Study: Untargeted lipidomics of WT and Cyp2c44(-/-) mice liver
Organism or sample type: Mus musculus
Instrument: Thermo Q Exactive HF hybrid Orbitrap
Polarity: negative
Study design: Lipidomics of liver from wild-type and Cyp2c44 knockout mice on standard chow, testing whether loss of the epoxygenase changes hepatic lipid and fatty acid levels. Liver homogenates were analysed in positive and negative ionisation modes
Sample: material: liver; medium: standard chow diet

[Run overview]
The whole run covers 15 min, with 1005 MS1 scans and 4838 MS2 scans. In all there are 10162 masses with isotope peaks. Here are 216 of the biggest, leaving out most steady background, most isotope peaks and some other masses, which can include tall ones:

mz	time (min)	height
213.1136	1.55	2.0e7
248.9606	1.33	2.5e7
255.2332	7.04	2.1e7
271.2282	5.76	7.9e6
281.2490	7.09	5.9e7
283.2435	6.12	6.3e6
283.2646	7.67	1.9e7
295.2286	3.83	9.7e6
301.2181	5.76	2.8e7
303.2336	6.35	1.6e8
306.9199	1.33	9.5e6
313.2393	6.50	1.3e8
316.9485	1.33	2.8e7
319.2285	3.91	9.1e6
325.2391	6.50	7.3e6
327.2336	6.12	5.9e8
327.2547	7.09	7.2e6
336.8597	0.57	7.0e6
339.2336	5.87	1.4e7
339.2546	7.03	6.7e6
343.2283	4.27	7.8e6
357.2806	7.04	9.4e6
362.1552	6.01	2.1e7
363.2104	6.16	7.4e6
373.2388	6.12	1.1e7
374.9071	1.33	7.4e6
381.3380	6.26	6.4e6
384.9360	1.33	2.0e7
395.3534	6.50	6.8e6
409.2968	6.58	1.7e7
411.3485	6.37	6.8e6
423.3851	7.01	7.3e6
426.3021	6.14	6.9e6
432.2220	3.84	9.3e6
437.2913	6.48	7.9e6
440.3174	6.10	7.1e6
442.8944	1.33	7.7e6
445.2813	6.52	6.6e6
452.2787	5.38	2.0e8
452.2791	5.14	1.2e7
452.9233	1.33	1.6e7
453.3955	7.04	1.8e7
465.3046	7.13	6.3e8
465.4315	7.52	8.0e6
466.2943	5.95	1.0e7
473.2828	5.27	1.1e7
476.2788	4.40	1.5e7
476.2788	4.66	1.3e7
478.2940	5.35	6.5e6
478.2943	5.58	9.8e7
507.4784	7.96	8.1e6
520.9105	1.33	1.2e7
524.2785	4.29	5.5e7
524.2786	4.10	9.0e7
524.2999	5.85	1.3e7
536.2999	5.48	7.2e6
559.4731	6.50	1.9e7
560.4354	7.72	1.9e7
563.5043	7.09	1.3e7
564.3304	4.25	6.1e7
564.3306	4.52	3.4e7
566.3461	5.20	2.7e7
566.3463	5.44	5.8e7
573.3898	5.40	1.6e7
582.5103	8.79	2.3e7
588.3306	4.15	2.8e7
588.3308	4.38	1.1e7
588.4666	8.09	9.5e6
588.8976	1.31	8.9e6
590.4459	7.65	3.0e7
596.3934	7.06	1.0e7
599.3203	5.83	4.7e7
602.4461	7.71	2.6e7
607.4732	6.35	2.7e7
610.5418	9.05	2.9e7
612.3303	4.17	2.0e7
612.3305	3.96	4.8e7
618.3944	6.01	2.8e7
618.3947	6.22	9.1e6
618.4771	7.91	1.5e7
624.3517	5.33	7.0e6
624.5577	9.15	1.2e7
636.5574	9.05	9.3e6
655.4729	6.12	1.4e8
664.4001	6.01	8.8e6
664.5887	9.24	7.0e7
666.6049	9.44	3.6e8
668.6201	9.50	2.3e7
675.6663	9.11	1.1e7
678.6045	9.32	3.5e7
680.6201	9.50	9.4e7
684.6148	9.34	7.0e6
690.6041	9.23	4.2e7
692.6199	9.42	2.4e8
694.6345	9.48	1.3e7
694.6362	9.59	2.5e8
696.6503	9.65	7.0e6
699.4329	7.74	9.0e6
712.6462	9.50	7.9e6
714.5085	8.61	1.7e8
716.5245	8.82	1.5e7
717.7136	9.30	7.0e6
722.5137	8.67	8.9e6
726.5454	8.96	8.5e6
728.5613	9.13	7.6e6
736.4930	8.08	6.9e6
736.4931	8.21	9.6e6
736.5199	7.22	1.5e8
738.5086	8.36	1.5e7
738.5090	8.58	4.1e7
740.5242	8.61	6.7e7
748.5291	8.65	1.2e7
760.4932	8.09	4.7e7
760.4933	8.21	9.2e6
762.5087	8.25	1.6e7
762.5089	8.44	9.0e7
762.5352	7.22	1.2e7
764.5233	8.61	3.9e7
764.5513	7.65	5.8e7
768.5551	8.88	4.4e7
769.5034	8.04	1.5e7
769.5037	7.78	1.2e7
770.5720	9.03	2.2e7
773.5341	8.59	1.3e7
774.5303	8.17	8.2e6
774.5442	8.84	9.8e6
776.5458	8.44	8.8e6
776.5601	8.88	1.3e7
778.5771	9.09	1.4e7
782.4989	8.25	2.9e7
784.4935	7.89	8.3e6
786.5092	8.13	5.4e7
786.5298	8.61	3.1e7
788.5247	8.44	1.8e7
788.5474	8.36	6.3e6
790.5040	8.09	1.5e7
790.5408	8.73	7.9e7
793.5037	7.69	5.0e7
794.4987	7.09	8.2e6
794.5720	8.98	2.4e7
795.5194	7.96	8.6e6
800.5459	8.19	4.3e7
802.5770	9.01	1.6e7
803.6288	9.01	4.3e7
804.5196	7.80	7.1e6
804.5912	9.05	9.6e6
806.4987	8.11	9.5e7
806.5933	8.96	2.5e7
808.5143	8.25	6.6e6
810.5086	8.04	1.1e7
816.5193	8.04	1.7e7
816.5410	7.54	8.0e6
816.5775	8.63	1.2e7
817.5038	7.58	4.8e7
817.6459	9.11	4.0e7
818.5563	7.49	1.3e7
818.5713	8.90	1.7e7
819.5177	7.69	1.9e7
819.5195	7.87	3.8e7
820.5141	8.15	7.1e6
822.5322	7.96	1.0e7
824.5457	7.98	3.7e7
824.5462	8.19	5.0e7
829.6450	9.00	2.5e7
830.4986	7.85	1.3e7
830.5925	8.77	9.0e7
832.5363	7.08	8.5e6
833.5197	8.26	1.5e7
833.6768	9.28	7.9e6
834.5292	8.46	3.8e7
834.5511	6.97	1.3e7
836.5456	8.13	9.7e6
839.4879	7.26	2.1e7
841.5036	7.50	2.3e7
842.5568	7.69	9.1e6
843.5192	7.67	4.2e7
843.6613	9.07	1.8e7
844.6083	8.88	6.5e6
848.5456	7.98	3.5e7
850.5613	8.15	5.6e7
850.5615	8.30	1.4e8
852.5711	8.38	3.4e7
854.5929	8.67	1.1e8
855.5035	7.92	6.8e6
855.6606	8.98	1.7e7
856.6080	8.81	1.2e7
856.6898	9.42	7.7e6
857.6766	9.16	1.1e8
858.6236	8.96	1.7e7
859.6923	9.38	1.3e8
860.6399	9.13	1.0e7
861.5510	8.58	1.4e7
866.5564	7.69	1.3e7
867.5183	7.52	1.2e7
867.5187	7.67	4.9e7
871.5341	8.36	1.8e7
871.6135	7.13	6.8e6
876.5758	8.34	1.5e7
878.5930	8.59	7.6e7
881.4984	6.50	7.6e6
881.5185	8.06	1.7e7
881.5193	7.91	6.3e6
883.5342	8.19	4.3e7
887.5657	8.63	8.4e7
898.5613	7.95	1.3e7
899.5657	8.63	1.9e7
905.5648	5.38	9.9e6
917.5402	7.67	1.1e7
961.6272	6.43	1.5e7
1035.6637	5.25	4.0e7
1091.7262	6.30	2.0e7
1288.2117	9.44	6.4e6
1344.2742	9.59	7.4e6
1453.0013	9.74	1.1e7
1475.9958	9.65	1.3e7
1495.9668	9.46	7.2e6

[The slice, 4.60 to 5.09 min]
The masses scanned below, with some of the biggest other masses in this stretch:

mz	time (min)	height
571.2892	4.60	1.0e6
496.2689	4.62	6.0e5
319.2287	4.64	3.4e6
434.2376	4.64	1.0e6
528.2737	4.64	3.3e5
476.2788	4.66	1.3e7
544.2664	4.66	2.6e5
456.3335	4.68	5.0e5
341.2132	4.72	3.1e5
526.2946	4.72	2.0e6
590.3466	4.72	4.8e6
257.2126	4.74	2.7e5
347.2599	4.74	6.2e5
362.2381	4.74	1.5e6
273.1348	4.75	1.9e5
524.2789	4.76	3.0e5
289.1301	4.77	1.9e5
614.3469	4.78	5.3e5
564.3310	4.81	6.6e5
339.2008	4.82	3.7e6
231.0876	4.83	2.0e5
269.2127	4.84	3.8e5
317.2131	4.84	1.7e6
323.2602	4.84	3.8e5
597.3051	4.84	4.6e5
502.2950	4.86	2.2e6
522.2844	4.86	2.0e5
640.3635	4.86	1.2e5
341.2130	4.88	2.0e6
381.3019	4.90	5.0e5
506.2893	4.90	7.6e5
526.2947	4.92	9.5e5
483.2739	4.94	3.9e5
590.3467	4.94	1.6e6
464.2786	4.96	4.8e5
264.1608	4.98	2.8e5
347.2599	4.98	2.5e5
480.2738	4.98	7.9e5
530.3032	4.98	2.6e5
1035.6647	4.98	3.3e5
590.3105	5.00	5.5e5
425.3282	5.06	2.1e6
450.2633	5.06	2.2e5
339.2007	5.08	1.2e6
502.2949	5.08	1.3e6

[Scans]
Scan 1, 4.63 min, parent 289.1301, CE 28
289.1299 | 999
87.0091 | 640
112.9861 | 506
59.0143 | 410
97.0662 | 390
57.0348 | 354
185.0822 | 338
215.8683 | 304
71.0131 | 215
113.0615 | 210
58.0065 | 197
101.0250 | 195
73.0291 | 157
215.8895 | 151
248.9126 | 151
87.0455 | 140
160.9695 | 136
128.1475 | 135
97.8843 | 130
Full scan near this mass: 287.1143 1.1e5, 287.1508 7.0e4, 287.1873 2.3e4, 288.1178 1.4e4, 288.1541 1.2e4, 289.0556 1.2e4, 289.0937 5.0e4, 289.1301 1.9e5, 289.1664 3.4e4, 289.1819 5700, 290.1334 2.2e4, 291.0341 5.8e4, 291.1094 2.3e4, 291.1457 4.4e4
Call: Ion formula probably C13H21O7-. (p = 0.73).
Annotated peaks: 57.0348: C3H5O-; 59.0143: C2H3O2-; 71.0131: C3H3O2-; 73.0291: C3H5O2-; 87.0091: C3H3O3-; 87.0455: C4H7O2-; 97.0662: C6H9O-; 101.0250: C4H5O3-; 113.0615: C6H9O2-; 185.0822: C9H13O4-; 289.1299: C13H21O7- (precursor)

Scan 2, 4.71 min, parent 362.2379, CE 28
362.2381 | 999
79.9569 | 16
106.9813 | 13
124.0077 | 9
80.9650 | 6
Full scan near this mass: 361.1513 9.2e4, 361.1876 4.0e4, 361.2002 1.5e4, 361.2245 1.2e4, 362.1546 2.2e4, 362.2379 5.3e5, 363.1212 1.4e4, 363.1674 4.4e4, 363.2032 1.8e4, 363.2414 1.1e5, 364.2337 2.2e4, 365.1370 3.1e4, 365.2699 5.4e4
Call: Likely Tau-C16:0, CCCCCCCCCCCCCCCC(=O)NCCS(=O)(=O)O or a close isomer (C18H37NO4S, [M-H]-). (p = 0.81). Likely class: Fatty Acyls.
Annotated peaks: 80.9650: HO3S-; 106.9813: C2H3O3S-; 124.0077: C2H6NO3S-; 362.2381: C18H36NO4S- (precursor)

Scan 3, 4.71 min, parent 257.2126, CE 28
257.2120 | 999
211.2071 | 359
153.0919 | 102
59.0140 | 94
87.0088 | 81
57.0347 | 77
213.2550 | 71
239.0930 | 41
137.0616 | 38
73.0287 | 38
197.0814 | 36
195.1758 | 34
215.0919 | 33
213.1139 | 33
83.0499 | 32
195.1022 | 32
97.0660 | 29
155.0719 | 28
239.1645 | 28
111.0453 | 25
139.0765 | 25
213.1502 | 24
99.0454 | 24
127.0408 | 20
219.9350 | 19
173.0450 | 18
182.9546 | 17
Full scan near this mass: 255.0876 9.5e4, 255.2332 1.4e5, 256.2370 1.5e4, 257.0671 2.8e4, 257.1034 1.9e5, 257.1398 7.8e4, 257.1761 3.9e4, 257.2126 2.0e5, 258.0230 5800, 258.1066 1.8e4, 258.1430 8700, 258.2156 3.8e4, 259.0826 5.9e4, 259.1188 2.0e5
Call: Composition C15H29O3-; not identified further. (p = 0.97).
Annotated peaks: 57.0347: C3H5O-; 59.0140: C2H3O2-; 73.0287: C3H5O2-; 83.0499: C5H7O-; 87.0088: C3H3O3-; 97.0660: C6H9O-; 99.0454: C5H7O2-; 111.0453: C6H7O2-; 139.0765: C8H11O2-; 195.1758: C13H23O- (loss of C2H6O2); 211.2071: C14H27O- (loss of CH2O2); 213.1502: C12H21O3- (loss of C3H8); 257.2120: C15H29O3- (precursor)

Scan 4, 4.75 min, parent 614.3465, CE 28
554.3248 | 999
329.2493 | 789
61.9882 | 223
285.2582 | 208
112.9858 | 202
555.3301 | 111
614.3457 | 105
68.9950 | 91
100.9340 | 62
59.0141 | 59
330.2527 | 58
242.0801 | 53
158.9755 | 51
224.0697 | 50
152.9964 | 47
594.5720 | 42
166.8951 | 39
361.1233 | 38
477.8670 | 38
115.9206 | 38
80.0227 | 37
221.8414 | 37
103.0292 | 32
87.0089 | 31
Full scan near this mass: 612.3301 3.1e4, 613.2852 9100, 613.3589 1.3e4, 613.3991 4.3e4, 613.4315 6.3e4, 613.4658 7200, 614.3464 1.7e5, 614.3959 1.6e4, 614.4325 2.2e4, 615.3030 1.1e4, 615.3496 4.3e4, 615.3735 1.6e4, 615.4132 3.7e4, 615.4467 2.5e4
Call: lysophosphatidylcholine; LPC 22:5; C30H52NO7P; [M+HCOO]-. The chain is known only by its carbons and double bonds.
Annotated peaks: 59.0141: C2H3O2-; 152.9964: C3H6O5P-; 224.0697: C7H15NO5P-; 242.0801: C7H17NO6P-; 285.2582: C21H33-; 329.2493: C22H33O2-; 554.3248: C29H49NO7P- (loss of C2H4O2); 614.3457: C31H53NO9P- (precursor)

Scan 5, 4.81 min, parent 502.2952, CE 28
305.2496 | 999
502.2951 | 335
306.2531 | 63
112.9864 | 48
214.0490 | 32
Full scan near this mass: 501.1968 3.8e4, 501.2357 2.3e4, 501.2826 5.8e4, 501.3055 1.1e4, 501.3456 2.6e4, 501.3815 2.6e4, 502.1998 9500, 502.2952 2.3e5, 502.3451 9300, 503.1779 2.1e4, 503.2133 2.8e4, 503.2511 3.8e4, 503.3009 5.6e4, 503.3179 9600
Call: Fragments are those of a lysophosphatidylethanolamine. Mass fits LPE 20:3, C25H46NO7P, as [M-H]-. The chain is known only by its carbons and double bonds.
Annotated peaks: 305.2496: C20H33O2-; 502.2951: C25H45NO7P- (precursor)

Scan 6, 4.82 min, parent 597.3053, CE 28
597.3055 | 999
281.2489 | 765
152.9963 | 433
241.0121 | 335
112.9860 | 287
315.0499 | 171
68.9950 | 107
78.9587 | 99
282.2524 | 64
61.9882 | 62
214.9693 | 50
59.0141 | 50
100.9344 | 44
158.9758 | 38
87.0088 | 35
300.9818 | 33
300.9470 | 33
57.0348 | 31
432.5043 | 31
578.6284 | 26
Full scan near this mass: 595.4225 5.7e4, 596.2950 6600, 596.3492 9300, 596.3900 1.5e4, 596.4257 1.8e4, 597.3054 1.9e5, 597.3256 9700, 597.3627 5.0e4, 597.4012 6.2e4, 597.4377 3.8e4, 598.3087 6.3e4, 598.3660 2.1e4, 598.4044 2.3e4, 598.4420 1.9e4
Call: LPI 18:1, C27H51O12P, [M-H]-; lysophosphatidylinositol by its class-specific fragments. Double-bond position and branching are not determined.
Annotated peaks: 57.0348: C3H5O-; 59.0141: C2H3O2-; 78.9587: O3P-; 87.0088: C3H3O3-; 152.9963: C3H6O5P-; 241.0121: C6H10O8P-; 281.2489: C18H33O2-; 315.0499: C9H16O10P-; 597.3055: C27H50O12P- (precursor)

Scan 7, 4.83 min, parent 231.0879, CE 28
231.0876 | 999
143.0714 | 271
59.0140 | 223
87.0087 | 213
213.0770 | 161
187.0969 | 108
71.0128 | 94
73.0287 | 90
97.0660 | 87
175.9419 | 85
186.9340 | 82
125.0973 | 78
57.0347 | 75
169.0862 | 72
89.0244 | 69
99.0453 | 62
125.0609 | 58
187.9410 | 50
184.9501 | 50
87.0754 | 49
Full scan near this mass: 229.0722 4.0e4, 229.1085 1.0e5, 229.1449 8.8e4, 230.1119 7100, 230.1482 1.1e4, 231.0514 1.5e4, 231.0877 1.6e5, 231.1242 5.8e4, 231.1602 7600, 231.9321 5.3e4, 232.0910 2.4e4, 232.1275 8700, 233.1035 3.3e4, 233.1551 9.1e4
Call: Composition C10H15O6-; not identified further. (p = 1.00).
Annotated peaks: 57.0347: C3H5O-; 59.0140: C2H3O2-; 73.0287: C3H5O2-; 87.0087: C3H3O3-; 89.0244: C3H5O3-; 97.0660: C6H9O-; 99.0453: C5H7O2-; 125.0609: C7H9O2-; 125.0973: C8H13O-; 143.0714: C7H11O3- (loss of C3H4O3); 187.0969: C9H15O4- (loss of CO2); 213.0770: C10H13O5- (loss of H2O); 231.0876: C10H15O6- (precursor)

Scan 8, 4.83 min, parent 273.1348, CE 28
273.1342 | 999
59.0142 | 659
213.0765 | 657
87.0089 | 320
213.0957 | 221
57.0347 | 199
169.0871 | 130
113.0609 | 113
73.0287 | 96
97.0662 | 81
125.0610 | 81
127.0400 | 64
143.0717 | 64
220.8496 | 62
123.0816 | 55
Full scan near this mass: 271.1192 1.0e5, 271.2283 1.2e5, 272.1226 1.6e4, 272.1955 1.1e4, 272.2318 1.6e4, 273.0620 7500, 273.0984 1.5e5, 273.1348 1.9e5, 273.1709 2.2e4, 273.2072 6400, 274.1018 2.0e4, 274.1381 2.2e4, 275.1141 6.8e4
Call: Composition C13H21O6-; not identified further. (p = 1.00).
Annotated peaks: 57.0347: C3H5O-; 59.0142: C2H3O2-; 73.0287: C3H5O2-; 87.0089: C3H3O3-; 97.0662: C6H9O-; 113.0609: C6H9O2-; 123.0816: C8H11O-; 125.0610: C7H9O2-; 127.0400: C6H7O3-; 143.0717: C7H11O3-; 169.0871: C9H13O3-; 213.0765: C10H13O5- (loss of C3H8O); 273.1342: C13H21O6- (precursor)

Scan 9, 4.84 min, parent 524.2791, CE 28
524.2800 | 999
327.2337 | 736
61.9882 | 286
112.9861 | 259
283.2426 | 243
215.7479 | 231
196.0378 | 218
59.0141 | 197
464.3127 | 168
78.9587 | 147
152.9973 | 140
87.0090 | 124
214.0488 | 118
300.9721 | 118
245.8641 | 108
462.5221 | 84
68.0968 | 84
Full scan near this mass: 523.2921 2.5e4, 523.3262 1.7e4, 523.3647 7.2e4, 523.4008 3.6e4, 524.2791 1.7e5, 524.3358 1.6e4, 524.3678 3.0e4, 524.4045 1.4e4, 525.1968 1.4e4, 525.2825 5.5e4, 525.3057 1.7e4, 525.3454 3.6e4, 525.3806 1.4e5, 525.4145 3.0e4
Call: lysophosphatidylethanolamine; LPE 22:6; C27H44NO7P; [M-H]-. The chain is known only by its carbons and double bonds.
Annotated peaks: 59.0141: C2H3O2-; 78.9587: O3P-; 87.0090: C3H3O3-; 196.0378: C5H11NO5P-; 214.0488: C5H13NO6P-; 283.2426: C21H31-; 327.2337: C22H31O2-; 524.2800: C27H43NO7P- (precursor)

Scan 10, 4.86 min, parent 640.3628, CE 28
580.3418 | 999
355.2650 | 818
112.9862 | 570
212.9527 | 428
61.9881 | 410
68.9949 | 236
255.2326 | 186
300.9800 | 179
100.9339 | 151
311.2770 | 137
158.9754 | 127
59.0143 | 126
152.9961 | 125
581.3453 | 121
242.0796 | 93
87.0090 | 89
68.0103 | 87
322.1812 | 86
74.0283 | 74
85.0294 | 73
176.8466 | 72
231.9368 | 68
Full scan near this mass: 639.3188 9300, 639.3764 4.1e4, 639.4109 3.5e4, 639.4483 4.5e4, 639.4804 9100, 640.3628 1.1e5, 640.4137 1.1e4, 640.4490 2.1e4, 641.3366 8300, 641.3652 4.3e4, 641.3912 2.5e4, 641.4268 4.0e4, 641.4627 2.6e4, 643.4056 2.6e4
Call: Level 3: LPC 24:6 | C32H54NO7P | [M+HCOO]-. The chain is known only by its carbons and double bonds.
Annotated peaks: 59.0143: C2H3O2-; 85.0294: C4H5O2-; 87.0090: C3H3O3-; 152.9961: C3H6O5P-; 242.0796: C7H17NO6P-; 255.2326: C16H31O2-; 322.1812: C21H24NO2-; 355.2650: C24H35O2-; 580.3418: C31H51NO7P- (loss of C2H4O2)

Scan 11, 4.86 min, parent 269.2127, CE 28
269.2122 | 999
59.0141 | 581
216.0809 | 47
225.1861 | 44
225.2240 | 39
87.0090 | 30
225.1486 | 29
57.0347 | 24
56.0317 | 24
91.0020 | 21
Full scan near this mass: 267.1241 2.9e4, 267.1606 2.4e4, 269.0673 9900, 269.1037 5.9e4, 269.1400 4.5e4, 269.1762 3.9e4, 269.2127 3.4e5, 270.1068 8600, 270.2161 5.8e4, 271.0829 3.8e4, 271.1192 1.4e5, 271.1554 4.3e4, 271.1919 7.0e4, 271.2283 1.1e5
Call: Likely formula C16H30O3 ([M-H]-, ion C16H29O3-). (p = 0.73).
Annotated peaks: 57.0347: C3H5O-; 59.0141: C2H3O2-; 87.0090: C3H3O3-; 225.1861: C14H25O2- (loss of C2H4O); 269.2122: C16H29O3- (precursor)

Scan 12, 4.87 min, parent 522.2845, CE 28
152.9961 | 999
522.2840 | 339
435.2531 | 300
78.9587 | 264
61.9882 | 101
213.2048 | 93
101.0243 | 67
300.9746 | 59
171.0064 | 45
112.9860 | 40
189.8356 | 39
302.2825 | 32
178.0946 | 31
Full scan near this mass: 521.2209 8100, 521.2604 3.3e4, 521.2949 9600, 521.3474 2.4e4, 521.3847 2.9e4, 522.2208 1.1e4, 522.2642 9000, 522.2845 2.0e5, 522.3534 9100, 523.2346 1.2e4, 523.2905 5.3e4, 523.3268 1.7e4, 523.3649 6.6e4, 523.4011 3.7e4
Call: Composition C24H45NO9P-; not identified further. (p = 1.00). Likely class: Glycerophospholipids.
Annotated peaks: 78.9587: O3P-; 101.0243: C4H5O3-; 152.9961: C3H6O5P-; 171.0064: C3H8O6P-; 435.2531: C21H40O7P- (loss of C3H5NO2); 522.2840: C24H45NO9P- (precursor)

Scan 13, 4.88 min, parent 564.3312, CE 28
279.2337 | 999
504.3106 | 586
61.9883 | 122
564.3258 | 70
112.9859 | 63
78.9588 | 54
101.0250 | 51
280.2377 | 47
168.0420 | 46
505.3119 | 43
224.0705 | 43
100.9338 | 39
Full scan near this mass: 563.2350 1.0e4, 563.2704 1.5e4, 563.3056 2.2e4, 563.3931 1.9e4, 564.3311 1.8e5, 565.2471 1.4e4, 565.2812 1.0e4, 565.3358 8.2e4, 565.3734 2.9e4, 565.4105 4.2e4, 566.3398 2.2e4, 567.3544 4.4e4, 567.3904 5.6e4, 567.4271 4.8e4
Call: Lipid: LPC 18:2 (C26H50NO7P, [M+HCOO]-).
Annotated peaks: 78.9588: O3P-; 101.0250: C4H5O3-; 224.0705: C7H15NO5P-; 279.2337: C18H31O2-; 504.3106: C25H47NO7P- (loss of C2H4O2); 564.3258: C27H51NO9P- (precursor)

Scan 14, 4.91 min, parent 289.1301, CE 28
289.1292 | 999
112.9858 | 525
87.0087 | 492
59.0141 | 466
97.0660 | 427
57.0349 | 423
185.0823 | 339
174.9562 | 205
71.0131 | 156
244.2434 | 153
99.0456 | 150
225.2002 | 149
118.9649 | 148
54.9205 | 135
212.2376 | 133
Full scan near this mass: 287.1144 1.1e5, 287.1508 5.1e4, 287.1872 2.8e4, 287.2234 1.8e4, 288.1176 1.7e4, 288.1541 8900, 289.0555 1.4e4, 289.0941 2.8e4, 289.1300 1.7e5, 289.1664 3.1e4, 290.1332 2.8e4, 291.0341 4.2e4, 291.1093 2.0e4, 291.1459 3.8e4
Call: Ion formula probably C13H21O7-. A better scan would help confirm this. (p = 0.71).
Annotated peaks: 57.0349: C3H5O-; 59.0141: C2H3O2-; 71.0131: C3H3O2-; 87.0087: C3H3O3-; 97.0660: C6H9O-; 99.0456: C5H7O2-; 185.0823: C9H13O4-; 289.1292: C13H21O7- (precursor)

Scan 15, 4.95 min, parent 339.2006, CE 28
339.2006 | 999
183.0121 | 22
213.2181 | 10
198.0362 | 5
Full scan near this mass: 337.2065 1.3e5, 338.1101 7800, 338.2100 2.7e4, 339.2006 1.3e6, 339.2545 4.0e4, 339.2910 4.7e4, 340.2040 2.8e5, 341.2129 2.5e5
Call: Ion formula probably C19H31O3S-. (p = 0.67).
Structure candidates for C19H32O3S [M-H]-, most likely first: 4-tridecan-3-ylbenzenesulfonic acid, CCCCCCCCCCC(CC)c1ccc(S(=O)(=O)O)cc1 0.26; 4-(6-methyldodecan-3-yl)benzenesulfonic acid, CCCCCCC(C)CCC(CC)c1ccc(S(=O)(=O)O)cc1 0.03; 4-(5-methyldodecan-3-yl)benzenesulfonic acid, CCCCCCCC(C)CC(CC)c1ccc(S(=O)(=O)O)cc1 0.03; none of these 0.68
Annotated peaks: 183.0121: C8H7O3S-; 198.0362: C9H10O3S-•; 339.2006: C19H31O3S- (precursor)

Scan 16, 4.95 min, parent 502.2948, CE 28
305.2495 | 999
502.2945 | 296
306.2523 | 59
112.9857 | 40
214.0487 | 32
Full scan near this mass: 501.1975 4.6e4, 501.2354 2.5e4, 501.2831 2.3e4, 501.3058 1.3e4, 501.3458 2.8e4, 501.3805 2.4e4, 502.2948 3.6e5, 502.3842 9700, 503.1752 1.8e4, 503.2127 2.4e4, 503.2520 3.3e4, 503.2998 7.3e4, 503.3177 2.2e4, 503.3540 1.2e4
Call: Fragments are those of a lysophosphatidylethanolamine. Mass fits LPE 20:3, C25H46NO7P, as [M-H]-. Double-bond position and branching are not determined.
Annotated peaks: 305.2495: C20H33O2-; 502.2945: C25H45NO7P- (precursor)

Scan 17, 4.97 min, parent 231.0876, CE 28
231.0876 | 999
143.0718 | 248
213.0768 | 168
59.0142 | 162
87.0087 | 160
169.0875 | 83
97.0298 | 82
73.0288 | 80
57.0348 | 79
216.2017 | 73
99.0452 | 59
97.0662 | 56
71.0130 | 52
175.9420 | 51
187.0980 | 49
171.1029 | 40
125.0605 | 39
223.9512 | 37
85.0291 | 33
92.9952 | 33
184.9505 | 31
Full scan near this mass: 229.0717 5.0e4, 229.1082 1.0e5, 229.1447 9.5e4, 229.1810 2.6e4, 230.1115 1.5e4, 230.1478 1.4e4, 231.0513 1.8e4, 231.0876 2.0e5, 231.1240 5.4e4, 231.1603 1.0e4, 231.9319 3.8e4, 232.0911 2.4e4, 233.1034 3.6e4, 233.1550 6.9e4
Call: Composition C10H15O6-; not identified further. (p = 1.00).
Annotated peaks: 57.0348: C3H5O-; 59.0142: C2H3O2-; 71.0130: C3H3O2-; 73.0288: C3H5O2-; 85.0291: C4H5O2-; 87.0087: C3H3O3-; 97.0298: C5H5O2-; 97.0662: C6H9O-; 99.0452: C5H7O2-; 125.0605: C7H9O2-; 143.0718: C7H11O3- (loss of C3H4O3); 169.0875: C9H13O3- (loss of CH2O3); 187.0980: C9H15O4- (loss of CO2); 213.0768: C10H13O5- (loss of H2O); 231.0876: C10H15O6- (precursor)

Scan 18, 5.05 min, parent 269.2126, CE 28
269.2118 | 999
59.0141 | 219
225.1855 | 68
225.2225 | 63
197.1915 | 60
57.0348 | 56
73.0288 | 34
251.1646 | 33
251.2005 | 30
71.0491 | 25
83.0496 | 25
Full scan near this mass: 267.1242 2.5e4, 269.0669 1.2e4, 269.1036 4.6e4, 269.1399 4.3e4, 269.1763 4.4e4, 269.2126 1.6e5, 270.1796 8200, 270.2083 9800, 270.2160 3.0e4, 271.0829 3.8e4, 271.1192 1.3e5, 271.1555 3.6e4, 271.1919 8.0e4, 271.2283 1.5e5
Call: Tentatively 5-Oxohexadecanoic acid, CCCCCCCCCCCC(=O)CCCC(=O)O or a related isomer (C16H30O3, [M-H]-). (p = 0.64). Likely class: Fatty Acyls.
Annotated peaks: 57.0348: C3H5O-; 59.0141: C2H3O2-; 73.0288: C3H5O2-; 83.0496: C5H7O-; 197.1915: C13H25O- (loss of C3H4O2); 225.1855: C14H25O2- (loss of C2H4O); 225.2225: C15H29O- (loss of CO2); 269.2118: C16H29O3- (precursor)

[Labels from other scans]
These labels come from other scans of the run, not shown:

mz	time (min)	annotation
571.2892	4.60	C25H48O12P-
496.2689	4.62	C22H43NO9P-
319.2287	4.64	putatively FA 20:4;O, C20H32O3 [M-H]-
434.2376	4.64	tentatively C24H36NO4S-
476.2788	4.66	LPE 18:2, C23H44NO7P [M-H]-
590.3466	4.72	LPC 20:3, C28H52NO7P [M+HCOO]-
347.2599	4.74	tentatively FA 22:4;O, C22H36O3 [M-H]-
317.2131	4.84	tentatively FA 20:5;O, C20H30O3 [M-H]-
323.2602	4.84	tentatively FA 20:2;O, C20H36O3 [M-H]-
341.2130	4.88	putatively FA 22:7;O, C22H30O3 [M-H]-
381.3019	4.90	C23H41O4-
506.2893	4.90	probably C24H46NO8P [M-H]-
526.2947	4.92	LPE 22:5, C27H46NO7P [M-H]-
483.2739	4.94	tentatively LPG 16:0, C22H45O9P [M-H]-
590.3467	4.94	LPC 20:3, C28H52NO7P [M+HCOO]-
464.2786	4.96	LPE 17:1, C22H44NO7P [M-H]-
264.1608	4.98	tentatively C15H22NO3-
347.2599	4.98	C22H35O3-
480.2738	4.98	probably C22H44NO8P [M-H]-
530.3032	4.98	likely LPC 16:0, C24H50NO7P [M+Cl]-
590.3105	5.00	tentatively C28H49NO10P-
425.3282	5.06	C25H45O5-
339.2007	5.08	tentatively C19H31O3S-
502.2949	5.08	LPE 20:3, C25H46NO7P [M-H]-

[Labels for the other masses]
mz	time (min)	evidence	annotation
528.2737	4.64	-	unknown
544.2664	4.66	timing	probably [M-H+HCOONa]- of the molecule that gives 476.2788 (LPE 18:2)
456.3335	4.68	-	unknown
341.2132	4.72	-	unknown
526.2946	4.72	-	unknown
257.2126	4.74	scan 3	C15H29O3-
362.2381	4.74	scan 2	likely Tau-C16:0 or an isomer, C18H37NO4S [M-H]-
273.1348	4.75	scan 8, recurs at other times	C13H21O6- (perhaps background, or a peak's tail)
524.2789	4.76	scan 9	LPE 22:6, C27H44NO7P [M-H]-
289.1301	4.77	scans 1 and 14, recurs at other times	tentatively C13H21O7- (perhaps background, or a peak's tail)
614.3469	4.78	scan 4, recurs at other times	LPC 22:5, C30H52NO7P [M+HCOO]- (perhaps background, or a peak's tail)
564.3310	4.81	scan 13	LPC 18:2, C26H50NO7P [M+HCOO]-
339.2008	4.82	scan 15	tentatively C19H31O3S-
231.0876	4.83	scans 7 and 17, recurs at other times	C10H15O6- (perhaps background, or a peak's tail)
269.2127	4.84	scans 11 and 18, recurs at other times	tentatively 5-Oxohexadecanoic acid or an isomer, C16H30O3 [M-H]- (perhaps background, or a peak's tail)
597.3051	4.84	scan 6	LPI 18:1, C27H51O12P [M-H]-
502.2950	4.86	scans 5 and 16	LPE 20:3, C25H46NO7P [M-H]-
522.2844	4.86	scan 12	C24H45NO9P-
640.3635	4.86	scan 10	LPC 24:6, C32H54NO7P [M+HCOO]-
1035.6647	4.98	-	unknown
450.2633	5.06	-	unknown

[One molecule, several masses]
- At 4.66 min, 2 masses probably come from one molecule, LPE 18:2 (C23H44NO7P): 476.2788 [M-H]- and 544.2664 [M-H+HCOONa]-.